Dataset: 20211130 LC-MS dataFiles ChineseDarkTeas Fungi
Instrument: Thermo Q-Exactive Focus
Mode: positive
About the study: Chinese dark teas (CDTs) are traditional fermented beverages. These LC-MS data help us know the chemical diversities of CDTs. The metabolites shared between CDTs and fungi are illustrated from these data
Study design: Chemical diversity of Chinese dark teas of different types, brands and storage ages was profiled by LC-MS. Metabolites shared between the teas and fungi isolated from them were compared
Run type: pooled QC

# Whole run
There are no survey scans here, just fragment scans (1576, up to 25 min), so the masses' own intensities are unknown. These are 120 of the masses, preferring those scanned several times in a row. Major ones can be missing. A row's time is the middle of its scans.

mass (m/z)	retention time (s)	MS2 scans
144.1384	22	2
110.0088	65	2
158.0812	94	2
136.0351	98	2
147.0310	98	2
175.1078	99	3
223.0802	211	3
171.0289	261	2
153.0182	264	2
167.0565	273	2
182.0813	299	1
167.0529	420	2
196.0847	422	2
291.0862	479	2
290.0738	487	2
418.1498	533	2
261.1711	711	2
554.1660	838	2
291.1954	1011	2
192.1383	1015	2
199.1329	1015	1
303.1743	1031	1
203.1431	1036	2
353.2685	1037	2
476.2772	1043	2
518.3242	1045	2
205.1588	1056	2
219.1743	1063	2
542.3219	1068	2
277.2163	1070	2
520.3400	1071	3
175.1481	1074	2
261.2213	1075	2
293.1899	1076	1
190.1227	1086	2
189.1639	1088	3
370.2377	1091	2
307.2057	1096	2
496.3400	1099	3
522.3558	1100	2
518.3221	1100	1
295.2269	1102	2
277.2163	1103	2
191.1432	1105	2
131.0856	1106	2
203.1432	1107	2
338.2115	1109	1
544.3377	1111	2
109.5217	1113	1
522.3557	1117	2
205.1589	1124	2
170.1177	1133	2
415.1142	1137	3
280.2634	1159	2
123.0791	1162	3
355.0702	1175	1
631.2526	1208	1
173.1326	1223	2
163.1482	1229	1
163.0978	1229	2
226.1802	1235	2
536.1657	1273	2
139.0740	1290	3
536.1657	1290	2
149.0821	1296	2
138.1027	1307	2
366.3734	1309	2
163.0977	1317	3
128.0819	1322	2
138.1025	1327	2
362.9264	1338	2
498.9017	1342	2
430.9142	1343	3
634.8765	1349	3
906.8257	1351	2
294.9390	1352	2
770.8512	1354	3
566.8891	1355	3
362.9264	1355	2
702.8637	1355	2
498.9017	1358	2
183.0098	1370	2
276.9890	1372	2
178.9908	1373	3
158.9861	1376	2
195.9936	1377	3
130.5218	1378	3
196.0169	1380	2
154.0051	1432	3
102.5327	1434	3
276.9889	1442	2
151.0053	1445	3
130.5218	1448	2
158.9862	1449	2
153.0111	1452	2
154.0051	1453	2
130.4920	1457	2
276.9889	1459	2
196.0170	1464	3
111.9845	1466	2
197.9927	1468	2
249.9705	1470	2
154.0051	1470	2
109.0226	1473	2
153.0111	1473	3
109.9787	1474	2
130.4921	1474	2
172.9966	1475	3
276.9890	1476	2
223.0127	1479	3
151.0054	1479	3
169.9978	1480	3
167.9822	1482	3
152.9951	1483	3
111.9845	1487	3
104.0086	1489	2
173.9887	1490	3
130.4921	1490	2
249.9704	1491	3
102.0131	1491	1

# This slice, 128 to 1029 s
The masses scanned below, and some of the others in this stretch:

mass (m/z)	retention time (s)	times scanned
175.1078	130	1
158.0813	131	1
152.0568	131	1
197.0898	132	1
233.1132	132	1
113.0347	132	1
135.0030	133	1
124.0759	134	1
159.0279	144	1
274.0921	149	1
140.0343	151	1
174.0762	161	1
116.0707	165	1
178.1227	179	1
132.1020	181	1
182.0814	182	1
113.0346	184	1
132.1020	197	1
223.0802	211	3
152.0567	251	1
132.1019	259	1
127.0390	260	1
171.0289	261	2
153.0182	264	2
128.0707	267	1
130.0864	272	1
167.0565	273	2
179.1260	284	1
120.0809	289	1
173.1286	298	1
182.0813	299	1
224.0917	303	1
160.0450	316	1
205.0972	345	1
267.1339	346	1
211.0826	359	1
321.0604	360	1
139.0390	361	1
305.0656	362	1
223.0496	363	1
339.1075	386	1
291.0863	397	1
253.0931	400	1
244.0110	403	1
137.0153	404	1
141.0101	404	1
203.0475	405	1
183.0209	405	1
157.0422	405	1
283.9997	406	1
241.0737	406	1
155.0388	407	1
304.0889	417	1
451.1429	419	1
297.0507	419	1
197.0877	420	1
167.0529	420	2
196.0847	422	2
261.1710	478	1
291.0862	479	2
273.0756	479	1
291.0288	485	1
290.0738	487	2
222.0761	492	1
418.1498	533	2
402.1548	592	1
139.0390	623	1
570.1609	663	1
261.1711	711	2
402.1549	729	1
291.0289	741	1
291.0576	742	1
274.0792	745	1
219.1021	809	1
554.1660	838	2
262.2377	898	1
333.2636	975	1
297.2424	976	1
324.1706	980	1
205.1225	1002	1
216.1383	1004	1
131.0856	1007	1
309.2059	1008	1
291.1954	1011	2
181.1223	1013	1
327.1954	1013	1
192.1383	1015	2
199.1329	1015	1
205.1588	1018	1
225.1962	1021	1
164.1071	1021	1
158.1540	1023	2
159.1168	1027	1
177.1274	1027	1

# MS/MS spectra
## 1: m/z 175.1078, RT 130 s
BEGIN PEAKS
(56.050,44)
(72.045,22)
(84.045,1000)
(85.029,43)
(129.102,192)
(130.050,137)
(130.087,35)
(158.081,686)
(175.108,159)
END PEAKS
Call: [M+H]+ of Theanine (C7H14N2O3); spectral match. CCN=C(O)CCC(N)C(=O)O The spectrum does not separate it from N-Alpha-Acetyl-Ornithine (CC(=O)NC(CCCN)C(=O)O). Class: Organic acids and derivatives > Carboxylic acids and derivatives.
Peak assignments: 56.050 C3H6N+; 72.045 C3H6NO+; 84.045 C4H6NO+; 85.029 C4H5O2+; 129.102 C6H13N2O+; 130.050 C5H8NO3+; 130.087 C6H12NO2+; 158.081 C7H12NO3+; 175.108 C7H15N2O3+ precursor

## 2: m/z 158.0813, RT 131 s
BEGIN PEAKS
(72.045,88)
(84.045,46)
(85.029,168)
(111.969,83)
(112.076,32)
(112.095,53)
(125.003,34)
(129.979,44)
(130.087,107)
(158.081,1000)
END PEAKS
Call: Appears at about the same time as scan 1, and the two masses fit one molecule, C7H14N2O3, as [M+H]+ there and [M+H-NH3]+ here. That would make the ion C7H12NO3+.
Peak assignments: 72.045 C3H6NO+; 84.045 C4H6NO+; 85.029 C4H5O2+; 112.076 C6H10NO+; 130.087 C6H12NO2+; 158.081 C7H12NO3+ precursor

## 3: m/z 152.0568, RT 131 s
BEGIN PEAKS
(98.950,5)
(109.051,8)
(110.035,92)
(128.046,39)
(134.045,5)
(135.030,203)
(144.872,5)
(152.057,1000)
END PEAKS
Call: Ion formula C5H6N5O+; adduct and structure open. (p = 1.00). Likely class: Imidazopyrimidines.
Peak assignments: 109.051 C4H5N4+; 110.035 C4H4N3O+; 135.030 C5H3N4O+; 152.057 C5H6N5O+ precursor

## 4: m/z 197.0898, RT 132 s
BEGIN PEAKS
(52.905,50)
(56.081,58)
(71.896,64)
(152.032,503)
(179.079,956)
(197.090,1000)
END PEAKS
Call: Elutes with scan 1, and together they fit one molecule, C7H14N2O3, as [M+H]+ there and [M+Na]+ here. The ion is then C7H14N2NaO3+.
Possible structures for C7H14N2O3 [M+Na]+ (probability): Theanine, CCNC(=O)CCC(N)C(=O)O 27%; Glutamine, N-ethyl-, CCNC(CCC(N)=O)C(=O)O 3%; not listed 70%
Peak assignments: 152.032 C5H7NNaO3+; 179.079 C7H12N2NaO2+; 197.090 C7H14N2NaO3+ precursor

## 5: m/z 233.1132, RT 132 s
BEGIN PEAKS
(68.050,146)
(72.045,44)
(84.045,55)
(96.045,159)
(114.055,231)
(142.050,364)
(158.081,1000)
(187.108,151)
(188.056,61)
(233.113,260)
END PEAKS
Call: Likely formula C9H16N2O5 ([M+H]+, ion C9H17N2O5+). (p = 1.00). Likely class: Carboxylic acids and derivatives.
Peak assignments: 68.050 C4H6N+; 72.045 C3H6NO+; 84.045 C4H6NO+; 96.045 C5H6NO+; 114.055 C5H8NO2+; 142.050 C6H8NO3+; 158.081 C7H12NO3+; 187.108 C8H15N2O3+; 188.056 C7H10NO5+; 233.113 C9H17N2O5+ precursor

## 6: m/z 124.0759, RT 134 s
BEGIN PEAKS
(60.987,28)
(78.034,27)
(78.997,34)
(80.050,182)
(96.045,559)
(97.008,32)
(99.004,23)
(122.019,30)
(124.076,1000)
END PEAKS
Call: Ion formula C7H10NO+; adduct and structure open. (p = 0.99).
Possible structures for C7H10NO [M]+ (probability): 1-ethylpyridin-1-ium-3-ol, CC[n+]1cccc(O)c1 23%; not listed 77%
Peak assignments: 78.034 C5H4N+; 80.050 C5H6N+; 96.045 C5H6NO+; 124.076 C7H10NO+ precursor

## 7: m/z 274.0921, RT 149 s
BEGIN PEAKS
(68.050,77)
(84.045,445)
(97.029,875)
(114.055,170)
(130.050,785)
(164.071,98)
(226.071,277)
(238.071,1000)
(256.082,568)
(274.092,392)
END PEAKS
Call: Ion formula C11H16NO7+; adduct and structure open. (p = 0.99). Likely class: Carboxylic acids and derivatives.
Possible structures for C11H17NO8 [M+H-H2O]+ (probability): N-Fructosyl pyroglutamate, O=C(O)C1CCC(=O)N1CC1(O)OC(CO)C(O)C1O 12%; O=C(O)C1CCC(=O)N1CC1(O)OCC(O)C(O)C1O 7%; O=C(CN1C(=O)CCC1C(=O)O)C(O)C(O)C(O)CO 4%; not listed 77%
Peak assignments: 68.050 C4H6N+; 84.045 C4H6NO+; 97.029 C5H5O2+; 114.055 C5H8NO2+; 130.050 C5H8NO3+; 164.071 C9H10NO2+; 226.071 C10H12NO5+; 238.071 C11H12NO5+; 256.082 C11H14NO6+; 274.092 C11H16NO7+ precursor

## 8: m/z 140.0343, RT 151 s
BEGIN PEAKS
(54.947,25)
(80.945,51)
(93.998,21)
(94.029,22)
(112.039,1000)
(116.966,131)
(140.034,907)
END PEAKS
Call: Likely formula C6H5NO3 ([M+H]+, ion C6H6NO3+). (p = 0.99).
Possible structures for C6H5NO3 [M+H]+ (probability): 6-oxo-1H-pyridine-2-carboxylic acid, O=C(O)c1cccc(=O)[nH]1 6%; 5-Hydroxypicolinic acid, O=C(O)c1ccc(O)cn1 4%; not listed 90%
Peak assignments: 112.039 C5H6NO2+; 140.034 C6H6NO3+ precursor

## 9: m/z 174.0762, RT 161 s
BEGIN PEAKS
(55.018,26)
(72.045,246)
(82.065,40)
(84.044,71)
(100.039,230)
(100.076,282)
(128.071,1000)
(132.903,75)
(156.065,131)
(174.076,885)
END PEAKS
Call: Ion formula C7H12NO4+; adduct and structure open. (p = 0.99).
Peak assignments: 72.045 C3H6NO+; 82.065 C5H8N+; 84.044 C4H6NO+; 100.039 C4H6NO2+; 100.076 C5H10NO+; 128.071 C6H10NO2+; 156.065 C7H10NO3+; 174.076 C7H12NO4+ precursor

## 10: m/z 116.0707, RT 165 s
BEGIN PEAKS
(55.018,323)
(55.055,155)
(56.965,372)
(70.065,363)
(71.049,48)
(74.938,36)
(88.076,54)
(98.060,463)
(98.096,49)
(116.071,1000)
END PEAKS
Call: Ion formula C5H10NO2+; adduct and structure open. (p = 1.00).
Peak assignments: 55.018 C3H3O+; 55.055 C4H7+; 70.065 C4H8N+; 71.049 C4H7O+; 88.076 C4H10NO+; 98.060 C5H8NO+; 116.071 C5H10NO2+ precursor

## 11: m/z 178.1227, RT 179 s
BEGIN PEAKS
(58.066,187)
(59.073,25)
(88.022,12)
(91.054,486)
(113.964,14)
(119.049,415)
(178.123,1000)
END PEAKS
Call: Ion formula C11H16NO+; adduct and structure open. (p = 1.00).
Possible structures for C11H16NO [M]+ (probability): (3-formylphenyl)methyl-trimethylazanium, C[N+](C)(C)Cc1cccc(C=O)c1 34%; (2-formylphenyl)methyl-trimethylazanium, C[N+](C)(C)Cc1ccccc1C=O 27%; trimethyl(phenacyl)azanium, C[N+](C)(C)CC(=O)c1ccccc1 16%; (4-formylphenyl)methyl-trimethylazanium, C[N+](C)(C)Cc1ccc(C=O)cc1 4%; not listed 19%
Peak assignments: 58.066 C3H8N+; 91.054 C7H7+; 119.049 C8H7O+; 178.123 C11H16NO+ precursor

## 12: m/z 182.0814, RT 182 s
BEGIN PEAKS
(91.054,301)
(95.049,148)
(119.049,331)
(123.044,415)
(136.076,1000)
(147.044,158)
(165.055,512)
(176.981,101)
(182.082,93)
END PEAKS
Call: Neutral formula C9H11NO3 ([M+H]+); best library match Tyrosine, SMILES NC(Cc1ccc(O)cc1)C(=O)O. Class: Organic acids and derivatives / Carboxylic acids and derivatives.
Peak assignments: 91.054 C7H7+; 95.049 C6H7O+; 119.049 C8H7O+; 123.044 C7H7O2+; 136.076 C8H10NO+; 147.044 C9H7O2+; 165.055 C9H9O3+; 182.082 C9H12NO3+ precursor

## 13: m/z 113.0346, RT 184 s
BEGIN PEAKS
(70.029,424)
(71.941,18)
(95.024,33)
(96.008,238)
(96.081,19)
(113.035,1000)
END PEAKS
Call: Likely formula C4H4N2O2 ([M+H]+, ion C4H5N2O2+). (p = 0.99). Likely class: Diazines.
Possible structures for C4H4N2O2 [M+H]+ (probability): Uracil, O=c1cc[nH]c(=O)[nH]1 39%; not listed 61%
Peak assignments: 70.029 C3H4NO+; 95.024 C4H3N2O+; 96.008 C4H2NO2+; 113.035 C4H5N2O2+ precursor

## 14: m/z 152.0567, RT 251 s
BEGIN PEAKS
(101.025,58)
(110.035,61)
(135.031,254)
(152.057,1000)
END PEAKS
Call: Ion formula C5H6N5O+; adduct and structure open. (p = 1.00).
Peak assignments: 110.035 C4H4N3O+; 135.031 C5H3N4O+; 152.057 C5H6N5O+ precursor

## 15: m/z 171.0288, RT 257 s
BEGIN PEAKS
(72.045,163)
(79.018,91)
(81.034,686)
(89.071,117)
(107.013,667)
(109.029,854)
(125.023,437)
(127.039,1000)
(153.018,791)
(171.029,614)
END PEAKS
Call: [M+H]+, C7H6O5, O=C(O)c1cc(O)c(O)c(O)c1, Gallic acid [level 2]. Class: Benzenoids / Benzene and substituted derivatives.
Peak assignments: 81.034 C5H5O+; 109.029 C6H5O2+; 125.023 C6H5O3+; 127.039 C6H7O3+; 153.018 C7H5O4+; 171.029 C7H7O5+ precursor

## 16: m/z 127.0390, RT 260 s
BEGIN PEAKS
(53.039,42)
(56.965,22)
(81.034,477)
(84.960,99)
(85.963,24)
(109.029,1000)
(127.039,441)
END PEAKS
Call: Ion formula C6H7O3+; adduct and structure open. Possibly formed in the source. (p = 1.00).
Peak assignments: 53.039 C4H5+; 81.034 C5H5O+; 109.029 C6H5O2+; 127.039 C6H7O3+ precursor

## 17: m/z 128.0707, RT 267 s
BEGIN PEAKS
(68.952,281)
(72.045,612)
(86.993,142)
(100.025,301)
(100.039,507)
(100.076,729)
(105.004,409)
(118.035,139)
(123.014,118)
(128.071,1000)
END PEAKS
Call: Ion formula C6H10NO2+; adduct and structure open. (p = 1.00).
Peak assignments: 72.045 C3H6NO+; 100.039 C4H6NO2+; 100.076 C5H10NO+; 128.071 C6H10NO2+ precursor

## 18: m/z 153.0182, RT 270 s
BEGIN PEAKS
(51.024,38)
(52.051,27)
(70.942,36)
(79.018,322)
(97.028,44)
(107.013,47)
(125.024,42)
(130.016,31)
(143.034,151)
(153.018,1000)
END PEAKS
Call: This mass peaks at the same time as that of scan 15, and together they fit one molecule, C7H6O5, as [M+H]+ there and [M+H-H2O]+ here. C7H6O5, seen as [M+H-H2O]+; assigned to Gallic acid, O=C(O)c1cc(O)c(O)c(O)c1. (p = 0.98). Likely class: Benzene and substituted derivatives.
Possible structures for C7H6O5 [M+H-H2O]+ (probability): Gallic acid, O=C(O)c1cc(O)c(O)c(O)c1 98%; not listed 2%
Peak assignments: 51.024 C4H3+; 79.018 C5H3O+; 97.028 C5H5O2+; 125.024 C6H5O3+; 153.018 C7H5O4+ precursor

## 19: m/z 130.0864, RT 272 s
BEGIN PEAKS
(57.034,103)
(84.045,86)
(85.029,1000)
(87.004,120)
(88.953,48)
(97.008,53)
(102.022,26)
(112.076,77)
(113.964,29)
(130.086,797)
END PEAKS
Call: Ion formula C6H12NO2+; adduct and structure open. (p = 1.00).
Peak assignments: 57.034 C3H5O+; 84.045 C4H6NO+; 85.029 C4H5O2+; 112.076 C6H10NO+; 130.086 C6H12NO2+ precursor

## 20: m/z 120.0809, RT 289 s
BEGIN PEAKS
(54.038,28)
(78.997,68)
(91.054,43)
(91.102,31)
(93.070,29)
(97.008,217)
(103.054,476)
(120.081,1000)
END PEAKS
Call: Ion formula C8H10N+; adduct and structure open. (p = 1.00).
Peak assignments: 91.054 C7H7+; 93.070 C7H9+; 103.054 C8H7+; 120.081 C8H10N+ precursor

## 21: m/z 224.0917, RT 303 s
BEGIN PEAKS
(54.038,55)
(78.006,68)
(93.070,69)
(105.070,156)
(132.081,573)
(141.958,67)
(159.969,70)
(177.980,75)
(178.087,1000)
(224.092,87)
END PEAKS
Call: Tentatively 2-(carboxymethylamino)-3-phenylpropanoic acid, O=C(O)CNC(Cc1ccccc1)C(=O)O (C11H13NO4, [M+H]+). (p = 0.51). Likely class: Carboxylic acids and derivatives.
Possible structures for C11H13NO4 [M+H]+ (probability): 2-(carboxymethylamino)-3-phenylpropanoic acid, O=C(O)CNC(Cc1ccccc1)C(=O)O 51%; not listed 49%
Peak assignments: 93.070 C7H9+; 105.070 C8H9+; 132.081 C9H10N+; 178.087 C10H12NO2+; 224.092 C11H14NO4+ precursor

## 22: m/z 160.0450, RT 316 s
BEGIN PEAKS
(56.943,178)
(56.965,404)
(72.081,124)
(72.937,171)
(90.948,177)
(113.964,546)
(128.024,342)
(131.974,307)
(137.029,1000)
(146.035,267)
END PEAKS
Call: Unassigned.

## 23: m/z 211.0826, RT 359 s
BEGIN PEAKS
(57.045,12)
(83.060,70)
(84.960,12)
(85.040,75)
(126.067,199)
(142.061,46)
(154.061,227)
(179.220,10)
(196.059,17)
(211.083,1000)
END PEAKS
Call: Tentatively 1,3,7-trimethyluric acid, Cn1c(=O)c2c(nc(O)n2C)n(C)c1=O (C8H10N4O3, [M+H]+). (p = 0.52). Likely class: Imidazopyrimidines.
Possible structures for C8H10N4O3 [M+H]+ (probability): 1,3,7-trimethyluric acid, Cn1c(=O)c2c(nc(O)n2C)n(C)c1=O 52%; 1,7,9-trimethyl-3H-purine-2,6,8-trione, Cn1c(=O)[nH]c2c(c1=O)n(C)c(=O)n2C 15%; 1,3,9-trimethyluric acid, Cn1c(=O)c2[nH]c(=O)n(C)c2n(C)c1=O 11%; not listed 22%
Peak assignments: 57.045 C2H5N2+; 83.060 C4H7N2+; 85.040 C3H5N2O+; 126.067 C5H8N3O+; 142.061 C5H8N3O2+; 154.061 C6H8N3O2+; 211.083 C8H11N4O3+ precursor

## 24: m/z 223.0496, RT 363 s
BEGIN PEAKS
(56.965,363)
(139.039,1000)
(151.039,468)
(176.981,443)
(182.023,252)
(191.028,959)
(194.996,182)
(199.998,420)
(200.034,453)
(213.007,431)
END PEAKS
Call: Unknown.

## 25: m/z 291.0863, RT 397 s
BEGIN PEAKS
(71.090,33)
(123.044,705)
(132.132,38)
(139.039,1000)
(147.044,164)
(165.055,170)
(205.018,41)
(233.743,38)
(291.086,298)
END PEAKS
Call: [M+H]+ of C15H14O6; probably epicatechin, Oc1cc(O)c2c(c1)OC(c1ccc(O)c(O)c1)C(O)C2 or a near isomer. (p = 0.85). Likely class: Flavonoids.
Possible structures for C15H14O6 [M+H]+ (probability): epicatechin, Oc1cc(O)c2c(c1)OC(c1ccc(O)c(O)c1)C(O)C2 41%; not listed 59%
Peak assignments: 123.044 C7H7O2+; 139.039 C7H7O3+; 147.044 C9H7O2+; 165.055 C9H9O3+; 291.086 C15H15O6+ precursor

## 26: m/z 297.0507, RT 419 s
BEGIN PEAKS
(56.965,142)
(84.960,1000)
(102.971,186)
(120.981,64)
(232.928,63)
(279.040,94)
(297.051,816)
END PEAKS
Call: Likely inorganic or metal-containing ion. (p = 0.80)

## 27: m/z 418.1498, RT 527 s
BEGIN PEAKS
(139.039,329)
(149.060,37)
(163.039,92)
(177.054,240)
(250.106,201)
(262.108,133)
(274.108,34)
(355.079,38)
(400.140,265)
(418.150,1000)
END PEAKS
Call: [M+H]+ of C21H23NO8; probably CCN1C(=O)CCC1c1c(O)cc(O)c2c1OC(c1cc(O)c(O)c(O)c1)C(O)C2 or a near isomer. (p = 0.88). Likely class: Flavonoids.
Possible structures for C21H23NO8 [M+H]+ (probability): CCN1C(=O)CCC1c1c(O)cc(O)c2c1OC(c1cc(O)c(O)c(O)c1)C(O)C2 37%; not listed 63%
Peak assignments: 139.039 C7H7O3+; 149.060 C9H9O2+; 163.039 C9H7O3+; 177.054 C10H9O3+; 262.108 C14H16NO4+; 274.108 C15H16NO4+; 400.140 C21H22NO7+; 418.150 C21H24NO8+ precursor

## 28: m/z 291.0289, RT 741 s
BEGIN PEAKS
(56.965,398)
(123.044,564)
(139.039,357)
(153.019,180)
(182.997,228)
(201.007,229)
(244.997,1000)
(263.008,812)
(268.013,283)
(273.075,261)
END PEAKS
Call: Small ions: 139.039 C7H7O3+, 123.044 C7H7O2+.

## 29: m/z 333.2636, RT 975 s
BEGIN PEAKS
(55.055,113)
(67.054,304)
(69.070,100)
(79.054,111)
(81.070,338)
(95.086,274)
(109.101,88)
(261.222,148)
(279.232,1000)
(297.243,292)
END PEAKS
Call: Likely formula C18H36O5 ([M+H]+, ion C18H37O5+). (p = 0.98). Likely class: Fatty Acyls.
Peak assignments: 55.055 C4H7+; 67.054 C5H7+; 69.070 C5H9+; 79.054 C6H7+; 81.070 C6H9+; 95.086 C7H11+; 109.101 C8H13+; 261.222 C18H29O+; 279.232 C18H31O2+; 297.243 C18H33O3+

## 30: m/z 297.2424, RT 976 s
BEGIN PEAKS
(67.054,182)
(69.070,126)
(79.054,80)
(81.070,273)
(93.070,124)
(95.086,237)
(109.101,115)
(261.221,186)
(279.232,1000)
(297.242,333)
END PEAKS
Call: Appears at about the same time as scan 29, and together they fit one molecule, C18H36O5, as [M+H]+ there and [M+H-2H2O]+ here. So this ion is probably C18H33O3+.
Peak assignments: 67.054 C5H7+; 69.070 C5H9+; 79.054 C6H7+; 81.070 C6H9+; 93.070 C7H9+; 95.086 C7H11+; 109.101 C8H13+; 261.221 C18H29O+; 279.232 C18H31O2+; 297.242 C18H33O3+ precursor

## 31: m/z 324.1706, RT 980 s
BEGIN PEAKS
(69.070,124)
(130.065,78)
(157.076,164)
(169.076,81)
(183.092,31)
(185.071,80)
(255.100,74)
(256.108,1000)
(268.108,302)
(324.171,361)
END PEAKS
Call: Neutral formula C19H21N3O2 ([M+H]+); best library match neoechinulin A, SMILES CC(C)(C=C)c1[nH]c2ccccc2c1C=C1NC(=O)C(C)NC1=O. The spectrum does not separate it from C=CC(C)(C)c1[nH]c2ccccc2c1Cc1[nH]c(=O)c(C)nc1O. Belongs to Carboxylic acids and derivatives.
Peak assignments: 69.070 C5H9+; 130.065 C9H8N+; 157.076 C10H9N2+; 169.076 C11H9N2+; 183.092 C12H11N2+; 185.071 C11H9N2O+; 256.108 C14H14N3O2+; 268.108 C15H14N3O2+; 324.171 C19H22N3O2+ precursor

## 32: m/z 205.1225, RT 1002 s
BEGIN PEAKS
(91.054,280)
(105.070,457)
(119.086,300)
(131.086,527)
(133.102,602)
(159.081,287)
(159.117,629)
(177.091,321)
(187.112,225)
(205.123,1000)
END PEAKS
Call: Ion formula C13H17O2+; adduct and structure open. (p = 1.00).
Peak assignments: 91.054 C7H7+; 105.070 C8H9+; 119.086 C9H11+; 131.086 C10H11+; 133.102 C10H13+; 159.081 C11H11O+; 159.117 C12H15+; 177.091 C11H13O2+; 187.112 C13H15O+; 205.123 C13H17O2+ precursor

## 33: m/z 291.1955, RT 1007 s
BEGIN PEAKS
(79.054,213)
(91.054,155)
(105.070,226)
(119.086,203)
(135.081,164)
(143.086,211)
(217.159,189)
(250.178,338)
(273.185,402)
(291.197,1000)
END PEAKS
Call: Ion formula C18H27O3+; adduct and structure open. (p = 1.00).
Peak assignments: 79.054 C6H7+; 91.054 C7H7+; 105.070 C8H9+; 119.086 C9H11+; 135.081 C9H11O+; 143.086 C11H11+; 217.159 C15H21O+; 273.185 C18H25O2+; 291.197 C18H27O3+ precursor

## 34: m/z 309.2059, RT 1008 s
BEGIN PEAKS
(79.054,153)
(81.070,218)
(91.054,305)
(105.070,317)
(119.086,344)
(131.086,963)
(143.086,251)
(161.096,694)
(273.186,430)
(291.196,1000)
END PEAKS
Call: Ion formula C18H29O4+; adduct and structure open. (p = 1.00).
Peak assignments: 79.054 C6H7+; 81.070 C6H9+; 91.054 C7H7+; 105.070 C8H9+; 119.086 C9H11+; 131.086 C10H11+; 143.086 C11H11+; 161.096 C11H13O+; 273.186 C18H25O2+; 291.196 C18H27O3+

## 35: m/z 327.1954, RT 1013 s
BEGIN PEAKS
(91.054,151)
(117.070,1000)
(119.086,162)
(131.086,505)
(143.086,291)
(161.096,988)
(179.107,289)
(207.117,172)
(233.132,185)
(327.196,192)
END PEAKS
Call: Ion formula C21H27O3+; adduct and structure open. (p = 1.00). Likely class: Benzene and substituted derivatives.
Peak assignments: 91.054 C7H7+; 117.070 C9H9+; 119.086 C9H11+; 131.086 C10H11+; 143.086 C11H11+; 161.096 C11H13O+; 179.107 C11H15O2+; 207.117 C16H15+; 233.132 C18H17+; 327.196 C21H27O3+ precursor

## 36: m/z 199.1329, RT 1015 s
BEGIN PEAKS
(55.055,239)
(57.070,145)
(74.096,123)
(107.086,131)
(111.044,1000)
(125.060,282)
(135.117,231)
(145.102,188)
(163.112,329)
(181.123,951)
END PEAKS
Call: Ion formula C11H19O3+; adduct and structure open. (p = 1.00).
Peak assignments: 55.055 C4H7+; 57.070 C4H9+; 107.086 C8H11+; 111.044 C6H7O2+; 125.060 C7H9O2+; 135.117 C10H15+; 145.102 C11H13+; 163.112 C11H15O+; 181.123 C11H17O2+

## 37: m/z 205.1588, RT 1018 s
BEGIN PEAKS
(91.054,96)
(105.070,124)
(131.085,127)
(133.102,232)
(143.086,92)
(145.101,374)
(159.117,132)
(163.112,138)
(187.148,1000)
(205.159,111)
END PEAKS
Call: Ion formula C14H21O+; adduct and structure open. (p = 1.00).
Possible structures for C14H22O2 [M+H-H2O]+ (probability): 1-[3-(2-hydroxy-2-methylpropyl)phenyl]-2-methylpropan-2-ol, CC(C)(O)Cc1cccc(CC(C)(C)O)c1 6%; 1-[4-(2-hydroxy-2-methylpropyl)phenyl]-2-methylpropan-2-ol, CC(C)(O)Cc1ccc(CC(C)(C)O)cc1 4%; 1-[4-(1-hydroxy-2-methylpropyl)phenyl]-2-methylpropan-1-ol, CC(C)C(O)c1ccc(C(O)C(C)C)cc1 3%; not listed 87%
Peak assignments: 91.054 C7H7+; 105.070 C8H9+; 131.085 C10H11+; 133.102 C10H13+; 143.086 C11H11+; 145.101 C11H13+; 159.117 C12H15+; 163.112 C11H15O+; 187.148 C14H19+; 205.159 C14H21O+ precursor

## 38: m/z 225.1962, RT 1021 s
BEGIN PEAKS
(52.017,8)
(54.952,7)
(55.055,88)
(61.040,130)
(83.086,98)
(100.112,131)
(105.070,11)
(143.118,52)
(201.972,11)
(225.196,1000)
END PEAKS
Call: [M+H]+, C13H24N2O, O=C(NC1CCCCC1)NC1CCCCC1, Dicyclohexylurea [level 2]. (Organic carbonic acids and derivatives).
Peak assignments: 55.055 C4H7+; 83.086 C6H11+ (piece *C1CCCCC1); 100.112 C6H14N+ (piece *NC1CCCCC1); 143.118 C7H15N2O+ (piece *NC(=O)NC1CCCCC1); 225.196 C13H25N2O+ precursor

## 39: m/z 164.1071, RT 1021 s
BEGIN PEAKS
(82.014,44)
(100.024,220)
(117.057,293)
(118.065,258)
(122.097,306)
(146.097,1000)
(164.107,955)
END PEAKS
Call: Likely formula C10H13NO ([M+H]+, ion C10H14NO+). (p = 0.98).
Peak assignments: 117.057 C8H7N+•; 118.065 C8H8N+; 122.097 C8H12N+; 146.097 C10H12N+; 164.107 C10H14NO+ precursor

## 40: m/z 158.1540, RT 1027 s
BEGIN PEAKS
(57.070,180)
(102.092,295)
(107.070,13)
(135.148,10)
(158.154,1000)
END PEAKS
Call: Likely formula C9H19NO ([M+H]+, ion C9H20NO+). (p = 0.93).
Possible structures for C9H19NO [M+H]+ (probability): N,N-dibutylformamide, CCCCN(C=O)CCCC 35%; N-tert-butyl-2,2-dimethylpropanamide, CC(C)(C)NC(=O)C(C)(C)C 7%; not listed 58%
Peak assignments: 57.070 C4H9+; 102.092 C5H12NO+; 158.154 C9H20NO+ precursor

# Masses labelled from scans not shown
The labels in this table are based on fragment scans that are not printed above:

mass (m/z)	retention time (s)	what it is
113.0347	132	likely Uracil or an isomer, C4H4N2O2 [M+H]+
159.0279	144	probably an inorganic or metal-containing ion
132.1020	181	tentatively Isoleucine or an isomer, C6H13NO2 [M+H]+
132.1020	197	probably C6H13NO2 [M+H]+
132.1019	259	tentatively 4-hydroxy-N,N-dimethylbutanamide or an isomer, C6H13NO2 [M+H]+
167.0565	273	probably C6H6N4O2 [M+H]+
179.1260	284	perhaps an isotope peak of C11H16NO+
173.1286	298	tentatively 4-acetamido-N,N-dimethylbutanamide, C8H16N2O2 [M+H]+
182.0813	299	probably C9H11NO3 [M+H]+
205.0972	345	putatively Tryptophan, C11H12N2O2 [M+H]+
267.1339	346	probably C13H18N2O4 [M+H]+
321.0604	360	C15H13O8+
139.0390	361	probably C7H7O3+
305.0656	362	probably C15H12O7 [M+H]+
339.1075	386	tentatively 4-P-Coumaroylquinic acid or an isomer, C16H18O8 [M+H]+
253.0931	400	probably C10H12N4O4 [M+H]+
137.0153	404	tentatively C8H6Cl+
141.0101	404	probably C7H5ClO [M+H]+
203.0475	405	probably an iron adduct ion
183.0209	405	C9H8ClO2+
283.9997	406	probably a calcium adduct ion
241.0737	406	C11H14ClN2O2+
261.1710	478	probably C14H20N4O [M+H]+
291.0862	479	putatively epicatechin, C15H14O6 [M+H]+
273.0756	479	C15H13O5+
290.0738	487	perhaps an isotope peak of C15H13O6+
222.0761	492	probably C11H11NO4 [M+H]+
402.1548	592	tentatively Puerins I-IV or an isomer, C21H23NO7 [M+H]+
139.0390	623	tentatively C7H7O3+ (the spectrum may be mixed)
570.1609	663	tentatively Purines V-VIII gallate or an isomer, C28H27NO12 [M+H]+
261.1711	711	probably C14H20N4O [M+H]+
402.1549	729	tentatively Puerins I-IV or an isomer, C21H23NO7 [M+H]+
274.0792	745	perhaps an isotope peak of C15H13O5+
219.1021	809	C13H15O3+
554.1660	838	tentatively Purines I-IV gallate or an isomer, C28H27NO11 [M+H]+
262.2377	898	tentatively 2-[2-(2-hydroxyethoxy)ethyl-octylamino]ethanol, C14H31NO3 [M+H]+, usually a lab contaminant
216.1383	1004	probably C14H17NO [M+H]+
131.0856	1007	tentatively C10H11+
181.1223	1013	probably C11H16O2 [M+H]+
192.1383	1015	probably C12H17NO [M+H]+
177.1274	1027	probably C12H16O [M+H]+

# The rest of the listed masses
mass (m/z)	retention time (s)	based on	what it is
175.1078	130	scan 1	putatively Theanine or an isomer, C7H14N2O3 [M+H]+
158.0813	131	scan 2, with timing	probably [M+H-NH3]+ of the molecule that gives 175.1078 (putatively Theanine or an isomer)
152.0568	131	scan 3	C5H6N5O+
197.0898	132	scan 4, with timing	probably [M+Na]+ of the molecule that gives 175.1078 (putatively Theanine or an isomer)
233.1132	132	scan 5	probably C9H16N2O5 [M+H]+
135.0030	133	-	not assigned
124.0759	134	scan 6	C7H10NO+
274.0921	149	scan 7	C11H16NO7+
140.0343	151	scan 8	probably C6H5NO3 [M+H]+
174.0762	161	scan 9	C7H12NO4+
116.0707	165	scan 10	C5H10NO2+
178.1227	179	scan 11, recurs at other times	C11H16NO+ (perhaps background, or a peak's tail)
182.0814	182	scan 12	putatively Tyrosine, C9H11NO3 [M+H]+
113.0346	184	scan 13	probably C4H4N2O2 [M+H]+
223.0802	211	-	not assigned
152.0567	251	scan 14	C5H6N5O+
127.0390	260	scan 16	C6H7O3+
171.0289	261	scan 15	putatively Gallic acid, C7H6O5 [M+H]+
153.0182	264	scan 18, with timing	probably [M+H-H2O]+ of the molecule that gives 171.0289 (putatively Gallic acid)
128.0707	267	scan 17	C6H10NO2+
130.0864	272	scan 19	C6H12NO2+
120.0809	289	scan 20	C8H10N+
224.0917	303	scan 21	tentatively 2-(carboxymethylamino)-3-phenylpropanoic acid, C11H13NO4 [M+H]+
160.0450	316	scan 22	not assigned
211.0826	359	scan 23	tentatively 1,3,7-trimethyluric acid, C8H10N4O3 [M+H]+
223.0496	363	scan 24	not assigned
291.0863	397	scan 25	likely epicatechin or an isomer, C15H14O6 [M+H]+
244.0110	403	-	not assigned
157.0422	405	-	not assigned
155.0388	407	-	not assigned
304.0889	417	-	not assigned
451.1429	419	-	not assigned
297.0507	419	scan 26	probably an inorganic or metal-containing ion
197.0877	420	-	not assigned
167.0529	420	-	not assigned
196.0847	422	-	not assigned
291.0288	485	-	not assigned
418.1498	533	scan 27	likely CCN1C(=O)CCC1c1c(O)cc(O)c2c1OC(c1cc(O)c(O)c(O)c1)C(O)C2 or an isomer, C21H23NO8 [M+H]+
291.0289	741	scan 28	not assigned
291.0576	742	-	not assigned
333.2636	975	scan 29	probably C18H36O5 [M+H]+
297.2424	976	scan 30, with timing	probably [M+H-2H2O]+ of the molecule that gives 333.2636 (C18H36O5)
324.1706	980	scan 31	putatively neoechinulin A or an isomer, C19H21N3O2 [M+H]+
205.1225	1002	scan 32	C13H17O2+
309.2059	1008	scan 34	C18H29O4+
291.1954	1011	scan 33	C18H27O3+
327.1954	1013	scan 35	C21H27O3+
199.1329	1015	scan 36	C11H19O3+
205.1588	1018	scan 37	C14H21O+
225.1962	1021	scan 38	putatively Dicyclohexylurea, C13H24N2O [M+H]+, usually a lab contaminant
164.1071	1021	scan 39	probably C10H13NO [M+H]+
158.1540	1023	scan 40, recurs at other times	probably C9H19NO [M+H]+ (perhaps background, or a peak's tail)
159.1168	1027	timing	probably [M+H-H2O]+ of the molecule that gives 177.1274 (C12H16O)

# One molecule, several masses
- At 130 s, 3 masses probably come from one molecule, putatively Theanine or an isomer (C7H14N2O3): 175.1078 [M+H]+, 197.0898 [M+Na]+ and 158.0813 [M+H-NH3]+.
- At 261 s, 2 masses probably come from one molecule, putatively Gallic acid (C7H6O5): 171.0289 [M+H]+ and 153.0182 [M+H-H2O]+.
- At 975 s, 2 masses probably come from one molecule, C18H36O5: 333.2636 [M+H]+ and 297.2424 [M+H-2H2O]+.
- At 1027 s, 2 masses probably come from one molecule, C12H16O: 177.1274 [M+H]+ and 159.1168 [M+H-H2O]+.